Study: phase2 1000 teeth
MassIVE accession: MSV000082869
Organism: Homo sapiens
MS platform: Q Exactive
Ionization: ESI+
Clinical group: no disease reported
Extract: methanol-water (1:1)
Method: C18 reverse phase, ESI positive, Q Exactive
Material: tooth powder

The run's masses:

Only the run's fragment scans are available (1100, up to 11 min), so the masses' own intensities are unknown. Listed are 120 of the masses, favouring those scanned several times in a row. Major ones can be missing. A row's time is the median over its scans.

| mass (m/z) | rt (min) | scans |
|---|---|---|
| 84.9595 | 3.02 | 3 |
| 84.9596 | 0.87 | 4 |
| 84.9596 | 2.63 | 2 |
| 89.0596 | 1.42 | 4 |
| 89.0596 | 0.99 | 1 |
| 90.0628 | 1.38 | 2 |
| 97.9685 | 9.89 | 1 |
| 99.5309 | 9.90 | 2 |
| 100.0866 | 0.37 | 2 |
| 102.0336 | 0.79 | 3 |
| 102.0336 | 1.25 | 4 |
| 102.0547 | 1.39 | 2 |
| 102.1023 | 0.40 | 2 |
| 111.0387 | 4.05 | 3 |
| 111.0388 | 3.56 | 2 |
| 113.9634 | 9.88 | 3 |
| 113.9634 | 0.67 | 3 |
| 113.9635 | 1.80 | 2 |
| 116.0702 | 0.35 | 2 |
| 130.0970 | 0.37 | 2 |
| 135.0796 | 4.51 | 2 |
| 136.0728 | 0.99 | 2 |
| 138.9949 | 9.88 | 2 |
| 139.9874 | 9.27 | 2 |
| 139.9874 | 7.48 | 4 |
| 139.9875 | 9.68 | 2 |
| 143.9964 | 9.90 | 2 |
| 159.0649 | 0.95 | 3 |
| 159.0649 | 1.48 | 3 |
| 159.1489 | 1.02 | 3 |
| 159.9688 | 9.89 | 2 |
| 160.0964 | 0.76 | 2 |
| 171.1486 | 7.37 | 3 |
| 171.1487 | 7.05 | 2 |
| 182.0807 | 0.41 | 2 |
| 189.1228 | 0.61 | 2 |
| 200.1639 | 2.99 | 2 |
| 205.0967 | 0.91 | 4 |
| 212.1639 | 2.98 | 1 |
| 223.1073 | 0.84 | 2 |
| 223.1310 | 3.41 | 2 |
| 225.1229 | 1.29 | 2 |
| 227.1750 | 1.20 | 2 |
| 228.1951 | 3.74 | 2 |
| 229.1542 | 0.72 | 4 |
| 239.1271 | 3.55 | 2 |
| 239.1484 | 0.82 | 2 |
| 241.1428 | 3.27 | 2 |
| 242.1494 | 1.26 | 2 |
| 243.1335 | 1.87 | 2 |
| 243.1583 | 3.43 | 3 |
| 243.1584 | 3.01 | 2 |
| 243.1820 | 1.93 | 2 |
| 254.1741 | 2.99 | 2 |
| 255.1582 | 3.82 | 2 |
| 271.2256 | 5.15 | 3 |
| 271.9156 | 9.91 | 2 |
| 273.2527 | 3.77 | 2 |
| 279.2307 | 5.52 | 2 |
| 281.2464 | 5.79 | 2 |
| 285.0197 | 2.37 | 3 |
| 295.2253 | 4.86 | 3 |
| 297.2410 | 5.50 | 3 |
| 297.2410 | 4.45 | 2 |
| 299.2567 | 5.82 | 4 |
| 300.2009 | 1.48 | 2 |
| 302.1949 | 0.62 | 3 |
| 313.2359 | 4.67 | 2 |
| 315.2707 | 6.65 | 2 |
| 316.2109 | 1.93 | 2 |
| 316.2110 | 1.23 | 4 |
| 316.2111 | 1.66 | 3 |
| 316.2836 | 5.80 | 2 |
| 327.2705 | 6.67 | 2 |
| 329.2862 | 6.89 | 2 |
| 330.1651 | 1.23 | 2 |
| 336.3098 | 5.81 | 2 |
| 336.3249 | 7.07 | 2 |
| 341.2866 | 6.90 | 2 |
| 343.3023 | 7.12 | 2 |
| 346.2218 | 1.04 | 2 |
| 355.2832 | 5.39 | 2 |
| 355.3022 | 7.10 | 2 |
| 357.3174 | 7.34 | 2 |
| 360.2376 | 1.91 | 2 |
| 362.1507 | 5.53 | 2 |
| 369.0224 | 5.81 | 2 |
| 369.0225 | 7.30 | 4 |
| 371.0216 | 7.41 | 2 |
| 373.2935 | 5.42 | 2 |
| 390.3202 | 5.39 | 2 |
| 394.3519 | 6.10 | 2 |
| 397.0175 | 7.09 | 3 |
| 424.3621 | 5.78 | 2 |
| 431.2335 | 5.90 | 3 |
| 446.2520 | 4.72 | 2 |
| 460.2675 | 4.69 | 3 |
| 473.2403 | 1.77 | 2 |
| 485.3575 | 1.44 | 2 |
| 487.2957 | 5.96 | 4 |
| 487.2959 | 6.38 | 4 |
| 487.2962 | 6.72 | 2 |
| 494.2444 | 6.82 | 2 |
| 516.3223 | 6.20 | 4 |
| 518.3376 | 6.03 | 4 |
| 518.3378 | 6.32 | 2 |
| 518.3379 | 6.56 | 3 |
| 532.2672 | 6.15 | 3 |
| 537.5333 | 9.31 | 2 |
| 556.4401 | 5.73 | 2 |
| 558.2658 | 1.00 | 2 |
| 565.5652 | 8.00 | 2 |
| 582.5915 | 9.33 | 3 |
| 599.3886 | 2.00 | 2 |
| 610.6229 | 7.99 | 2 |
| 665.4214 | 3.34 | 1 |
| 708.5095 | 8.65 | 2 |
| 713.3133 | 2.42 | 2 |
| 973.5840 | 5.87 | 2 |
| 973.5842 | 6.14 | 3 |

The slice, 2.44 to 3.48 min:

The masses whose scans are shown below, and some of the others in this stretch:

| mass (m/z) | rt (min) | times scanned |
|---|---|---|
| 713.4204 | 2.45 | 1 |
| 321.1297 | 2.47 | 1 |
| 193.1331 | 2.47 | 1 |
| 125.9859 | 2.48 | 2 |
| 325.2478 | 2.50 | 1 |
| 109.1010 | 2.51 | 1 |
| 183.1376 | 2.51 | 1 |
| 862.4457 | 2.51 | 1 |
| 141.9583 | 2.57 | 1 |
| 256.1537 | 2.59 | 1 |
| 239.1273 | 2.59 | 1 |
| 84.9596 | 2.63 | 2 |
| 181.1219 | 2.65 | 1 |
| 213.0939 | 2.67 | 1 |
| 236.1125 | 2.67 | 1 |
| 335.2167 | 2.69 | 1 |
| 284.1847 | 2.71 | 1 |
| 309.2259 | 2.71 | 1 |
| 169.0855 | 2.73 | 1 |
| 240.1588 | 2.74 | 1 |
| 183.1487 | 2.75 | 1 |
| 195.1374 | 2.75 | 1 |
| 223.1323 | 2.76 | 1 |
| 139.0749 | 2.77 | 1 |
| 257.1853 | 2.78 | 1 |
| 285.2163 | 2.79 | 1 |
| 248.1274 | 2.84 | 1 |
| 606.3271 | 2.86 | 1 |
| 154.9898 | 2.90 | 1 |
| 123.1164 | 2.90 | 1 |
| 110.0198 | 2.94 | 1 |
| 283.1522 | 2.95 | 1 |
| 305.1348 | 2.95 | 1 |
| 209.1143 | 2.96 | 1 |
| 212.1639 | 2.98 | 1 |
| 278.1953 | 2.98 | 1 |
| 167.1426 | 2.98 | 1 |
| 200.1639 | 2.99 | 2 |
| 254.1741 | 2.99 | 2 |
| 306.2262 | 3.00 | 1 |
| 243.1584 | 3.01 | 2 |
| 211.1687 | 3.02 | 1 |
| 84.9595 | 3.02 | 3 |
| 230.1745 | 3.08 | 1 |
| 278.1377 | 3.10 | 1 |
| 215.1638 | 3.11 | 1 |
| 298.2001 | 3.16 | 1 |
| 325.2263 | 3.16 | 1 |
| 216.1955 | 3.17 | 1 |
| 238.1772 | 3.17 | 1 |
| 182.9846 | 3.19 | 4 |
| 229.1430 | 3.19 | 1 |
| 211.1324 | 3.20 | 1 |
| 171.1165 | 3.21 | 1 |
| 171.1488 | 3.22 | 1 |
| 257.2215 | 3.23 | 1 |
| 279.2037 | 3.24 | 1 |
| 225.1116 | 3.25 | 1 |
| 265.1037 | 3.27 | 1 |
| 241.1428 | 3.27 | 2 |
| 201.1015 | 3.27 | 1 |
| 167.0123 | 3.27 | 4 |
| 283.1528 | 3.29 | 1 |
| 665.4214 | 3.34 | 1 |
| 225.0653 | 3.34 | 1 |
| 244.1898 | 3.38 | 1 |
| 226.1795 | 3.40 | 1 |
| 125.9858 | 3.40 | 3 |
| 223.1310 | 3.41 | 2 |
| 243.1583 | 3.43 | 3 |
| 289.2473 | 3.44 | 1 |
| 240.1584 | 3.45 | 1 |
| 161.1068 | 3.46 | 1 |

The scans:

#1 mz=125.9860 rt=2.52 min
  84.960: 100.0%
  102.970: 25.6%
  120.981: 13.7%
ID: Likely calcium adduct ion: CaC3H4NO2+. (p = 0.65)

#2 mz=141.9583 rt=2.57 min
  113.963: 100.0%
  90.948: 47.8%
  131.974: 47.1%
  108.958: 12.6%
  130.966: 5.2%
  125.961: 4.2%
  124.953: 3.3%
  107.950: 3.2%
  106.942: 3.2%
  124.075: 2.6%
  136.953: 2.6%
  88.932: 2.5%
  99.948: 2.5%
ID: Reads as inorganic or metal-containing ion. (p = 0.80)

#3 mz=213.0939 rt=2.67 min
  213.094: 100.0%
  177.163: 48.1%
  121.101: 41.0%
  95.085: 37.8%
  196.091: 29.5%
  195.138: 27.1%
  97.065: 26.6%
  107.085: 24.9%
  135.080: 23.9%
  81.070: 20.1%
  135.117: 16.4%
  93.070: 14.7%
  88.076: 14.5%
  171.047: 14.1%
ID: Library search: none. Formula: undetermined. Neutral losses: C3H6 to 171.047. Fragments with one fitting formula: 135.117 C10H15+, 135.080 C9H11O+, 121.101 C9H13+, 107.085 C8H11+, 97.065 C6H9O+, 95.085 C7H11+, 93.070 C7H9+, 88.076 C4H10NO+, 81.070 C6H9+.

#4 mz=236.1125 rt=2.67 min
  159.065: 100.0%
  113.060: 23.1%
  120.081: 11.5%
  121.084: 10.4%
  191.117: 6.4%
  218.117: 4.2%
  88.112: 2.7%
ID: Likely triacetin, CC(=O)OCC(COC(C)=O)OC(C)=O (C9H14O6, [M+NH4]+). (p = 0.88).
Ranked candidates for C9H14O6 [M+NH4]+: triacetin, CC(=O)OCC(COC(C)=O)OC(C)=O 0.88 | none of these 0.12
Peaks: m/z 159.065 C7H11O4+ | m/z 113.060 C6H9O2+

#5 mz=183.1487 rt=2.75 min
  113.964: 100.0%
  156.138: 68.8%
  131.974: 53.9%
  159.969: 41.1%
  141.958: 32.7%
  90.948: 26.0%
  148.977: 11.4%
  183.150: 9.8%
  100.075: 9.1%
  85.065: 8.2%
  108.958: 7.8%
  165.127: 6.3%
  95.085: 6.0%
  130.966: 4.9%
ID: Best ion formula, uncertain: C10H19N2O+. This scan alone may not settle the call. Much of the strong signal is not assigned to this ion.

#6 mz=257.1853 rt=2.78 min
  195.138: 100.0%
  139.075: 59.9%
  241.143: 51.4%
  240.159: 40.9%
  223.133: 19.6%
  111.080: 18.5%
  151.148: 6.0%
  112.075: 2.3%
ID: C13H25N2O3+; most likely C13H21NO3 as [M+NH4]+. No structure assigned. (p = 0.83).
Peaks: m/z 240.159 C13H22NO3+ | m/z 195.138 C12H19O2+ | m/z 151.148 C11H19+ | m/z 139.075 C8H11O2+ | m/z 111.080 C7H11O+

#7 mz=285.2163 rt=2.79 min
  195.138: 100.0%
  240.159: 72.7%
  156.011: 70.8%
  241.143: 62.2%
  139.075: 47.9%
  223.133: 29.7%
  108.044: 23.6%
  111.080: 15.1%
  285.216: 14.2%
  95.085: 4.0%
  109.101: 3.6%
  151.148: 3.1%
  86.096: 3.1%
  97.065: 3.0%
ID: Best ion formula, uncertain: C15H29N2O3+. This ion alone may not settle the call. (p = 0.67).
Peaks: m/z 285.216 C15H29N2O3+ (precursor) | m/z 240.159 C13H22NO3+ | m/z 195.138 C12H19O2+ | m/z 139.075 C8H11O2+ | m/z 111.080 C7H11O+ | m/z 108.044 C6H6NO+ | m/z 95.085 C7H11+

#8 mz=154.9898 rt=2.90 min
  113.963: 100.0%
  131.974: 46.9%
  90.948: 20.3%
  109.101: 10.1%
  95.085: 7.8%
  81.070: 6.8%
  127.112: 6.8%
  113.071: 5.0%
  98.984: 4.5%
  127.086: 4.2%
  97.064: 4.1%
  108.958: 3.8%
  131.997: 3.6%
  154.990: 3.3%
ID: Likely iron adduct ion: FeC4H7N2O+. (p = 0.92)

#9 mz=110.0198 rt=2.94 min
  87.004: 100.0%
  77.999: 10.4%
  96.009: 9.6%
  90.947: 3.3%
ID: Reads as inorganic or metal-containing ion. (p = 0.92)

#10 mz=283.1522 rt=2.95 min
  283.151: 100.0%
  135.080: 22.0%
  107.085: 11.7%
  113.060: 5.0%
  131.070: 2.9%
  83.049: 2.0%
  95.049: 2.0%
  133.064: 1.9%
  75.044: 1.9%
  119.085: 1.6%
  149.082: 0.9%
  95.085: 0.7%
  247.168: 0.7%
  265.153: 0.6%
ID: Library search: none. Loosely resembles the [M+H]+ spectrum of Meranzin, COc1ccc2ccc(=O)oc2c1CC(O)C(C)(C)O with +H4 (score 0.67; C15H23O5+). Formula candidates: C15H23O5+, score 0.38. Fragments with one fitting formula: 135.080 C9H11O+, 131.070 C6H11O3+, 119.085 C9H11+, 113.060 C6H9O2+, 107.085 C8H11+, 95.049 C6H7O+, 83.049 C5H7O+, 75.044 C3H7O2+.

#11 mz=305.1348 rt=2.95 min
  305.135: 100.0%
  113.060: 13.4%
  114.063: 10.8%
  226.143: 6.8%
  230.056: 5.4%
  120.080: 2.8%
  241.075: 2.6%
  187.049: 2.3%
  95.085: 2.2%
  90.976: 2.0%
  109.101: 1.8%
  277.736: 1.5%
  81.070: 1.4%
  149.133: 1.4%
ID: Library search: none. Formula: undetermined. Fragments with one fitting formula: 149.133 C11H17+, 113.060 C6H9O2+, 109.101 C8H13+, 95.085 C7H11+, 81.070 C6H9+.

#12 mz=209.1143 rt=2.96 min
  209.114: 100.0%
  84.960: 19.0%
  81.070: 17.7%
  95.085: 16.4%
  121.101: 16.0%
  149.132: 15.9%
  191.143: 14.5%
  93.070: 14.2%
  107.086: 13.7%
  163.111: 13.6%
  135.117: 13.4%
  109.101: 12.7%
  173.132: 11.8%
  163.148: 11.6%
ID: Best ion formula, uncertain: C10H18NaO3+. This scan alone may not settle the call. (p = 0.87).
Ranked candidates for C10H18O3 [M+Na]+: 10-oxocapric acid, O=CCCCCCCCCC(=O)O 0.07 | 9-oxo capric acid, CC(=O)CCCCCCCC(=O)O 0.05 | none of these 0.88
Peaks: m/z 209.114 C10H18NaO3+ (precursor) | m/z 135.117 C10H15+ | m/z 121.101 C9H13+ | m/z 109.101 C8H13+ | m/z 107.086 C8H11+ | m/z 95.085 C7H11+ | m/z 93.070 C7H9+ | m/z 81.070 C6H9+

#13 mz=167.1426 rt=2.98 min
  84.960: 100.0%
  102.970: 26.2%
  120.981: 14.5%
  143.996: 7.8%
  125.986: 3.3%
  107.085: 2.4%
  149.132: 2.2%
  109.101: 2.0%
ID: The ion is C11H19O+. This scan alone may not settle the call. Much of the strong signal is not assigned to this ion.

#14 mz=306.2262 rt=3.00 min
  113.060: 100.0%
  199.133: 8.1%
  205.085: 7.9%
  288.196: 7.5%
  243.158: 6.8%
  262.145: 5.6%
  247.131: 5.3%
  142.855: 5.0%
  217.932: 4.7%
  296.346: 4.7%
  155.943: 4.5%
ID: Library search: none. Formula candidates: C15H32NO5+, score 0.30.

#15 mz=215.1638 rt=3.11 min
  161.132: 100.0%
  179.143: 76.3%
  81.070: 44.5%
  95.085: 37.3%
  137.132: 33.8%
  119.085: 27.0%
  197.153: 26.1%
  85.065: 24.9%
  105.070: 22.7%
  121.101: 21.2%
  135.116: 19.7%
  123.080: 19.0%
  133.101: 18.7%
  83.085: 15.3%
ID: C12H23O3+; most likely C12H22O3 as [M+H]+. No structure assigned. (p = 0.84).
Peaks: m/z 197.153 C12H21O2+ | m/z 179.143 C12H19O+ | m/z 161.132 C12H17+ | m/z 137.132 C10H17+ | m/z 135.116 C10H15+ | m/z 133.101 C10H13+ | m/z 121.101 C9H13+ | m/z 119.085 C9H11+ | m/z 105.070 C8H9+ | m/z 95.085 C7H11+ | m/z 85.065 C5H9O+ | m/z 83.085 C6H11+ | m/z 81.070 C6H9+

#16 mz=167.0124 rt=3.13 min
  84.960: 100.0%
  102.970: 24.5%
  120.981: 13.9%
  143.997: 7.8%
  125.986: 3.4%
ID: Reads as inorganic or metal-containing ion. (p = 0.80)

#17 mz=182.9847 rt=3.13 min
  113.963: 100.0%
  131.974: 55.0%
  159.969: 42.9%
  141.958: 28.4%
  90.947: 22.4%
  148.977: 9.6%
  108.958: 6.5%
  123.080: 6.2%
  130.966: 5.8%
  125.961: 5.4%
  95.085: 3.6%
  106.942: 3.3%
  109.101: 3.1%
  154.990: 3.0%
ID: Reads as inorganic or metal-containing ion. (p = 0.80)

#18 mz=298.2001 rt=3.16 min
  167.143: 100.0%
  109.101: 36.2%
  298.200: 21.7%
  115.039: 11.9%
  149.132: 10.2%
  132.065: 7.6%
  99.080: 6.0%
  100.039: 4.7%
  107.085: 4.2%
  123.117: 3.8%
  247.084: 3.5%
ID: Best ion formula, uncertain: C16H28NO4+. (p = 0.85).
Peaks: m/z 298.200 C16H28NO4+ (precursor) | m/z 167.143 C11H19O+ | m/z 149.132 C11H17+ | m/z 132.065 C5H10NO3+ | m/z 115.039 C5H7O3+ | m/z 109.101 C8H13+ | m/z 107.085 C8H11+ | m/z 100.039 C4H6NO2+ | m/z 99.080 C6H11O+

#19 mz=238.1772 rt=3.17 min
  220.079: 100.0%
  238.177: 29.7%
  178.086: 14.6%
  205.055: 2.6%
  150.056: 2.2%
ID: The ion is C12H25NNaO2+. This ion alone may not settle the call. Much of the strong signal is not assigned to this ion.

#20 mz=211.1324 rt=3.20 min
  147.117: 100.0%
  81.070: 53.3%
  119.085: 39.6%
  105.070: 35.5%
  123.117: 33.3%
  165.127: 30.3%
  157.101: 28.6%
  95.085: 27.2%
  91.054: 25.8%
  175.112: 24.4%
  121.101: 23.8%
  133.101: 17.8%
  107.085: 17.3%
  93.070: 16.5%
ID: A weak lead: FA 12:2;O2, C12H20O4, [M+H-H2O]+. (p = 0.57).
Peaks: m/z 175.112 C12H15O+ | m/z 165.127 C11H17O+ | m/z 157.101 C12H13+ | m/z 147.117 C11H15+ | m/z 133.101 C10H13+ | m/z 123.117 C9H15+ | m/z 121.101 C9H13+ | m/z 119.085 C9H11+ | m/z 107.085 C8H11+ | m/z 105.070 C8H9+ | m/z 95.085 C7H11+ | m/z 93.070 C7H9+ | m/z 91.054 C7H7+ | m/z 81.070 C6H9+

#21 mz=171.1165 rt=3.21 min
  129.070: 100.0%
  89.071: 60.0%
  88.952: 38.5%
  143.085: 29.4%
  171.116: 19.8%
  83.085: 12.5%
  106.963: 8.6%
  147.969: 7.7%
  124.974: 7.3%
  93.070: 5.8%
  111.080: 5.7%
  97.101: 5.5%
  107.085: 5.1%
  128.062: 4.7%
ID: Best ion formula, uncertain: C13H15+. This spectrum alone may not be enough to confirm it. (p = 0.79).
Peaks: m/z 171.116 C13H15+ (precursor) | m/z 143.085 C11H11+ | m/z 129.070 C10H9+ | m/z 107.085 C8H11+ | m/z 93.070 C7H9+ | m/z 83.085 C6H11+

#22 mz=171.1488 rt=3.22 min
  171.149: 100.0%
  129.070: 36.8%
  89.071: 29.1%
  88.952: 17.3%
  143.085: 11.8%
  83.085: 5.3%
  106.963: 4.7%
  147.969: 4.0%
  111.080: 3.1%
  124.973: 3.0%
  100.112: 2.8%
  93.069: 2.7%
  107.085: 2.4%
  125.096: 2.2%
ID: Best ion formula, uncertain: C9H19N2O+.

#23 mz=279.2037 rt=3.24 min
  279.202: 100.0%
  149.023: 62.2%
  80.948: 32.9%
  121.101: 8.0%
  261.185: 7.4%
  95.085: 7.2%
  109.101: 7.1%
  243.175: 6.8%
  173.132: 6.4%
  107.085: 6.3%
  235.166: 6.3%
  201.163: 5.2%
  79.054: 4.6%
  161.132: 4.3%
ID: The ion is C14H28N2NaO2+. This ion alone may not settle the call.

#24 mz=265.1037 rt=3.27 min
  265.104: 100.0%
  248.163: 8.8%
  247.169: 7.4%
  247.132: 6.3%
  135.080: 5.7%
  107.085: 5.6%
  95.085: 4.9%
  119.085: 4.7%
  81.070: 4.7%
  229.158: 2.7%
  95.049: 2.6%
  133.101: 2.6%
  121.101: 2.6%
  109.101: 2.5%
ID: C12H18NaO5+; most likely C12H18O5 as [M+Na]+. No structure assigned. This scan alone may not settle the call. (p = 0.92).
Peaks: m/z 265.104 C12H18NaO5+ (precursor) | m/z 135.080 C9H11O+ | m/z 133.101 C10H13+ | m/z 121.101 C9H13+ | m/z 119.085 C9H11+ | m/z 109.101 C8H13+ | m/z 107.085 C8H11+ | m/z 95.085 C7H11+ | m/z 95.049 C6H7O+ | m/z 81.070 C6H9+

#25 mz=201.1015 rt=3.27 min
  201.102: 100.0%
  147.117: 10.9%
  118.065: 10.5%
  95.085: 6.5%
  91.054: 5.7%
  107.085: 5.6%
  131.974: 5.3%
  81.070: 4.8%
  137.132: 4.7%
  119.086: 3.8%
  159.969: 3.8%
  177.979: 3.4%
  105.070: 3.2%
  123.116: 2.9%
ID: The ion is C12H13N2O+.

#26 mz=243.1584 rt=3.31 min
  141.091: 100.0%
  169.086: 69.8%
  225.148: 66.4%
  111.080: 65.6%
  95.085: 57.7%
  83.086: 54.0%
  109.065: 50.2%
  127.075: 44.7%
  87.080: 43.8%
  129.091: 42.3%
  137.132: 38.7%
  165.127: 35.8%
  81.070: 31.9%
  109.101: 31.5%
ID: C13H23O4+; most likely C13H22O4 as [M+H]+. No structure assigned. (p = 0.86).
Peaks: m/z 225.148 C13H21O3+ | m/z 169.086 C9H13O3+ | m/z 165.127 C11H17O+ | m/z 141.091 C8H13O2+ | m/z 137.132 C10H17+ | m/z 129.091 C7H13O2+ | m/z 127.075 C7H11O2+ | m/z 111.080 C7H11O+ | m/z 109.101 C8H13+ | m/z 109.065 C7H9O+ | m/z 95.085 C7H11+ | m/z 87.080 C5H11O+ | m/z 83.086 C6H11+ | m/z 81.070 C6H9+

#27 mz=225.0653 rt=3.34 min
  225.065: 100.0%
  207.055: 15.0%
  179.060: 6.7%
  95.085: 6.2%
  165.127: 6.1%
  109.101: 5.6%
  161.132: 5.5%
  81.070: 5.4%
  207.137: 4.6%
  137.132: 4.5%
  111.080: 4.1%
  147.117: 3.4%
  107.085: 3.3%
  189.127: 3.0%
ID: The ion is C13H9N2O2+. This scan alone may not settle the call.

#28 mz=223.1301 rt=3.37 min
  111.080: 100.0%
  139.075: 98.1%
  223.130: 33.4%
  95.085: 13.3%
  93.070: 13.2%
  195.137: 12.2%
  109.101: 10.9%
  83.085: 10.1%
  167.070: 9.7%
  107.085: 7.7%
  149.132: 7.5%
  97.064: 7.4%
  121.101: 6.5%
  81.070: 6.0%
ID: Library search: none. Formula candidates: C11H20NaO3+, score 0.09. Fragments with one fitting formula: 111.080 C7H11O+, 109.101 C8H13+, 97.064 C6H9O+, 95.085 C7H11+, 83.085 C6H11+, 81.070 C6H9+.

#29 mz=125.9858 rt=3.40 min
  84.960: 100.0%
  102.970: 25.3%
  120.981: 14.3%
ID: Likely calcium adduct ion: CaC3H4NO2+. (p = 0.65)

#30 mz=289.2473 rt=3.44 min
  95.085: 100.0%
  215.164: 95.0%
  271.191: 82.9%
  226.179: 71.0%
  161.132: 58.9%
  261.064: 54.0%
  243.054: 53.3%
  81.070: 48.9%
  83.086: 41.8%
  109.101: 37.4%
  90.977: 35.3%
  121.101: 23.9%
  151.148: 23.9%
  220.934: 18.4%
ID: Best ion formula, uncertain: C15H33N2O3+. This ion alone may not settle the call. (p = 0.61).
Peaks: m/z 226.179 C13H24NO2+ | m/z 215.164 C12H23O3+ | m/z 161.132 C12H17+ | m/z 151.148 C11H19+ | m/z 121.101 C9H13+ | m/z 109.101 C8H13+ | m/z 95.085 C7H11+ | m/z 83.086 C6H11+ | m/z 81.070 C6H9+

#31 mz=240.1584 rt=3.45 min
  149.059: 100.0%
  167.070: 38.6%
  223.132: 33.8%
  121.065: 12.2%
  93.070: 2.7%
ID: The ion is C13H22NO3+. Much of the strong signal is not assigned to this ion.

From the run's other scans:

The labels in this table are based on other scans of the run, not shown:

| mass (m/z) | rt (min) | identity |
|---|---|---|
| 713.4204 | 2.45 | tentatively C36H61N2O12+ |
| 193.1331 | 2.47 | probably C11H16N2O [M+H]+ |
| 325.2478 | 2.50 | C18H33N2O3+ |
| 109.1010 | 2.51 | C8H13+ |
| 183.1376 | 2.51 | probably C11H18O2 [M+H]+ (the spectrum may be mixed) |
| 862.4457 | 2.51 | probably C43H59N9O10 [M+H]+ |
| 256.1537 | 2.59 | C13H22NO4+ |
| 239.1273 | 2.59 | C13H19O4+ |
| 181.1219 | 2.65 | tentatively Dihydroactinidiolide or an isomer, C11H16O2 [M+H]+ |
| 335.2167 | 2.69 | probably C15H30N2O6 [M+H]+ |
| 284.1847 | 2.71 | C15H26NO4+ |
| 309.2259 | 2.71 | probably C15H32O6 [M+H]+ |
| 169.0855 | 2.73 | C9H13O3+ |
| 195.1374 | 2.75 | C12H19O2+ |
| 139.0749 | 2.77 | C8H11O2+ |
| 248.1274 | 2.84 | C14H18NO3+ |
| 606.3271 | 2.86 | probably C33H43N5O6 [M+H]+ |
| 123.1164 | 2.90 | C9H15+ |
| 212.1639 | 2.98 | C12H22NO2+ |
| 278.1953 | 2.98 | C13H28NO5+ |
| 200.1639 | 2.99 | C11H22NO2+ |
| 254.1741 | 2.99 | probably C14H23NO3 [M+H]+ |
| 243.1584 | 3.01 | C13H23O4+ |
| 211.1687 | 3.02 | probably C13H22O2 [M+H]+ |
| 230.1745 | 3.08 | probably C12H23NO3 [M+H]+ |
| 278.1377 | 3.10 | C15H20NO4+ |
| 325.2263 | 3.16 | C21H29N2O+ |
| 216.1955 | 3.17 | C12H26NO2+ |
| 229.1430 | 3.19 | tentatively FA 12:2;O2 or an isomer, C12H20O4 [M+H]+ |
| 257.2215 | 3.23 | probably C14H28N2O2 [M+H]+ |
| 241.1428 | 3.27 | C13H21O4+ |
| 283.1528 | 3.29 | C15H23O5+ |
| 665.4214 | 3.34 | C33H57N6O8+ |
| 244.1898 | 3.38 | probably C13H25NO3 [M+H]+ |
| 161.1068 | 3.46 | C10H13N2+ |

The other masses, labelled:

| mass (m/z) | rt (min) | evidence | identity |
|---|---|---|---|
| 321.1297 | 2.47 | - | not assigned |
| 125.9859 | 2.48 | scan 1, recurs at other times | probably a calcium adduct ion (perhaps background, or a peak's tail) |
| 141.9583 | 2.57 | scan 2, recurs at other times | probably an inorganic or metal-containing ion (perhaps background, or a peak's tail) |
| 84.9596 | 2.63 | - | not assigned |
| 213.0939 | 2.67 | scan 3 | not assigned |
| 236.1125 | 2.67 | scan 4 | likely triacetin, C9H14O6 [M+NH4]+ |
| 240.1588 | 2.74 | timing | probably [M+H]+ of the molecule that gives 257.1853 (C13H21NO3) |
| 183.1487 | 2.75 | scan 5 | tentatively C10H19N2O+ (the spectrum may be mixed) |
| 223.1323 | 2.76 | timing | probably [M+H-NH3]+ of the molecule that gives 257.1853 (C13H21NO3) |
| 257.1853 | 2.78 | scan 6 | probably C13H21NO3 [M+NH4]+ |
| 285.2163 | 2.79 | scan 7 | tentatively C15H29N2O3+ |
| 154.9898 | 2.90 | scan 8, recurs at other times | probably an iron adduct ion (perhaps background, or a peak's tail) |
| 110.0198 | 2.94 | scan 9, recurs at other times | probably an inorganic or metal-containing ion (perhaps background, or a peak's tail) |
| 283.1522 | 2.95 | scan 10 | not assigned |
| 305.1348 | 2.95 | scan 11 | not assigned |
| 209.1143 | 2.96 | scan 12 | tentatively C10H18NaO3+ |
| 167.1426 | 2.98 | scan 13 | probably C11H19O+ (the spectrum may be mixed) |
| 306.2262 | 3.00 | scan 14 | not assigned |
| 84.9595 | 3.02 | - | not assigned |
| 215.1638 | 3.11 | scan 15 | probably C12H22O3 [M+H]+ |
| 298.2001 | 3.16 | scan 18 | tentatively C16H28NO4+ |
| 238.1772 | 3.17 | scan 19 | probably C12H25NNaO2+ (the spectrum may be mixed) |
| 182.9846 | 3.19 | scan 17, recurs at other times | probably an inorganic or metal-containing ion (perhaps background, or a peak's tail) |
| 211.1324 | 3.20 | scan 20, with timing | probably [M+H-H2O]+ of the molecule that gives 229.1430 (tentatively FA 12:2;O2 or an isomer) |
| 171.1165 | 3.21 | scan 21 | tentatively C13H15+ |
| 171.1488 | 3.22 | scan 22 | tentatively C9H19N2O+ |
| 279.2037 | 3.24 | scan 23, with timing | probably [M+Na]+ of the molecule that gives 257.2215 (C14H28N2O2) |
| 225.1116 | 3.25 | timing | probably [M+H-H2O]+ of the molecule that gives 265.1037 (C12H18O5) |
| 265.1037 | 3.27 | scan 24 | probably C12H18O5 [M+Na]+ |
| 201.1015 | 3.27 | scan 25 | probably C12H13N2O+ |
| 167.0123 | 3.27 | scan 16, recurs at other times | probably an inorganic or metal-containing ion (perhaps background, or a peak's tail) |
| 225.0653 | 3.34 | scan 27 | probably C13H9N2O2+ |
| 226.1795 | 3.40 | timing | probably [M+H-H2O]+ of the molecule that gives 244.1898 (C13H25NO3) |
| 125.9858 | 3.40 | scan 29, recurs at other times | probably a calcium adduct ion (perhaps background, or a peak's tail) |
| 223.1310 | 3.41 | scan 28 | not assigned |
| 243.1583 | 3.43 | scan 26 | probably C13H22O4 [M+H]+ |
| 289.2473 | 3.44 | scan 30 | tentatively C15H33N2O3+ |
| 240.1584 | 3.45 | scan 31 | probably C13H22NO3+ (the spectrum may be mixed) |

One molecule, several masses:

- At 2.78 min, 3 masses probably come from one molecule, C13H21NO3: 257.1853 [M+NH4]+, 240.1588 [M+H]+ and 223.1323 [M+H-NH3]+.
- At 3.19 min, 2 masses probably come from one molecule, tentatively FA 12:2;O2 or an isomer (C12H20O4): 229.1430 [M+H]+ and 211.1324 [M+H-H2O]+.
- At 3.23 min, 2 masses probably come from one molecule, C14H28N2O2: 257.2215 [M+H]+ and 279.2037 [M+Na]+.
- At 3.27 min, 2 masses probably come from one molecule, C12H18O5: 265.1037 [M+Na]+ and 225.1116 [M+H-H2O]+.
- At 3.38 min, 2 masses probably come from one molecule, C13H25NO3: 244.1898 [M+H]+ and 226.1795 [M+H-H2O]+.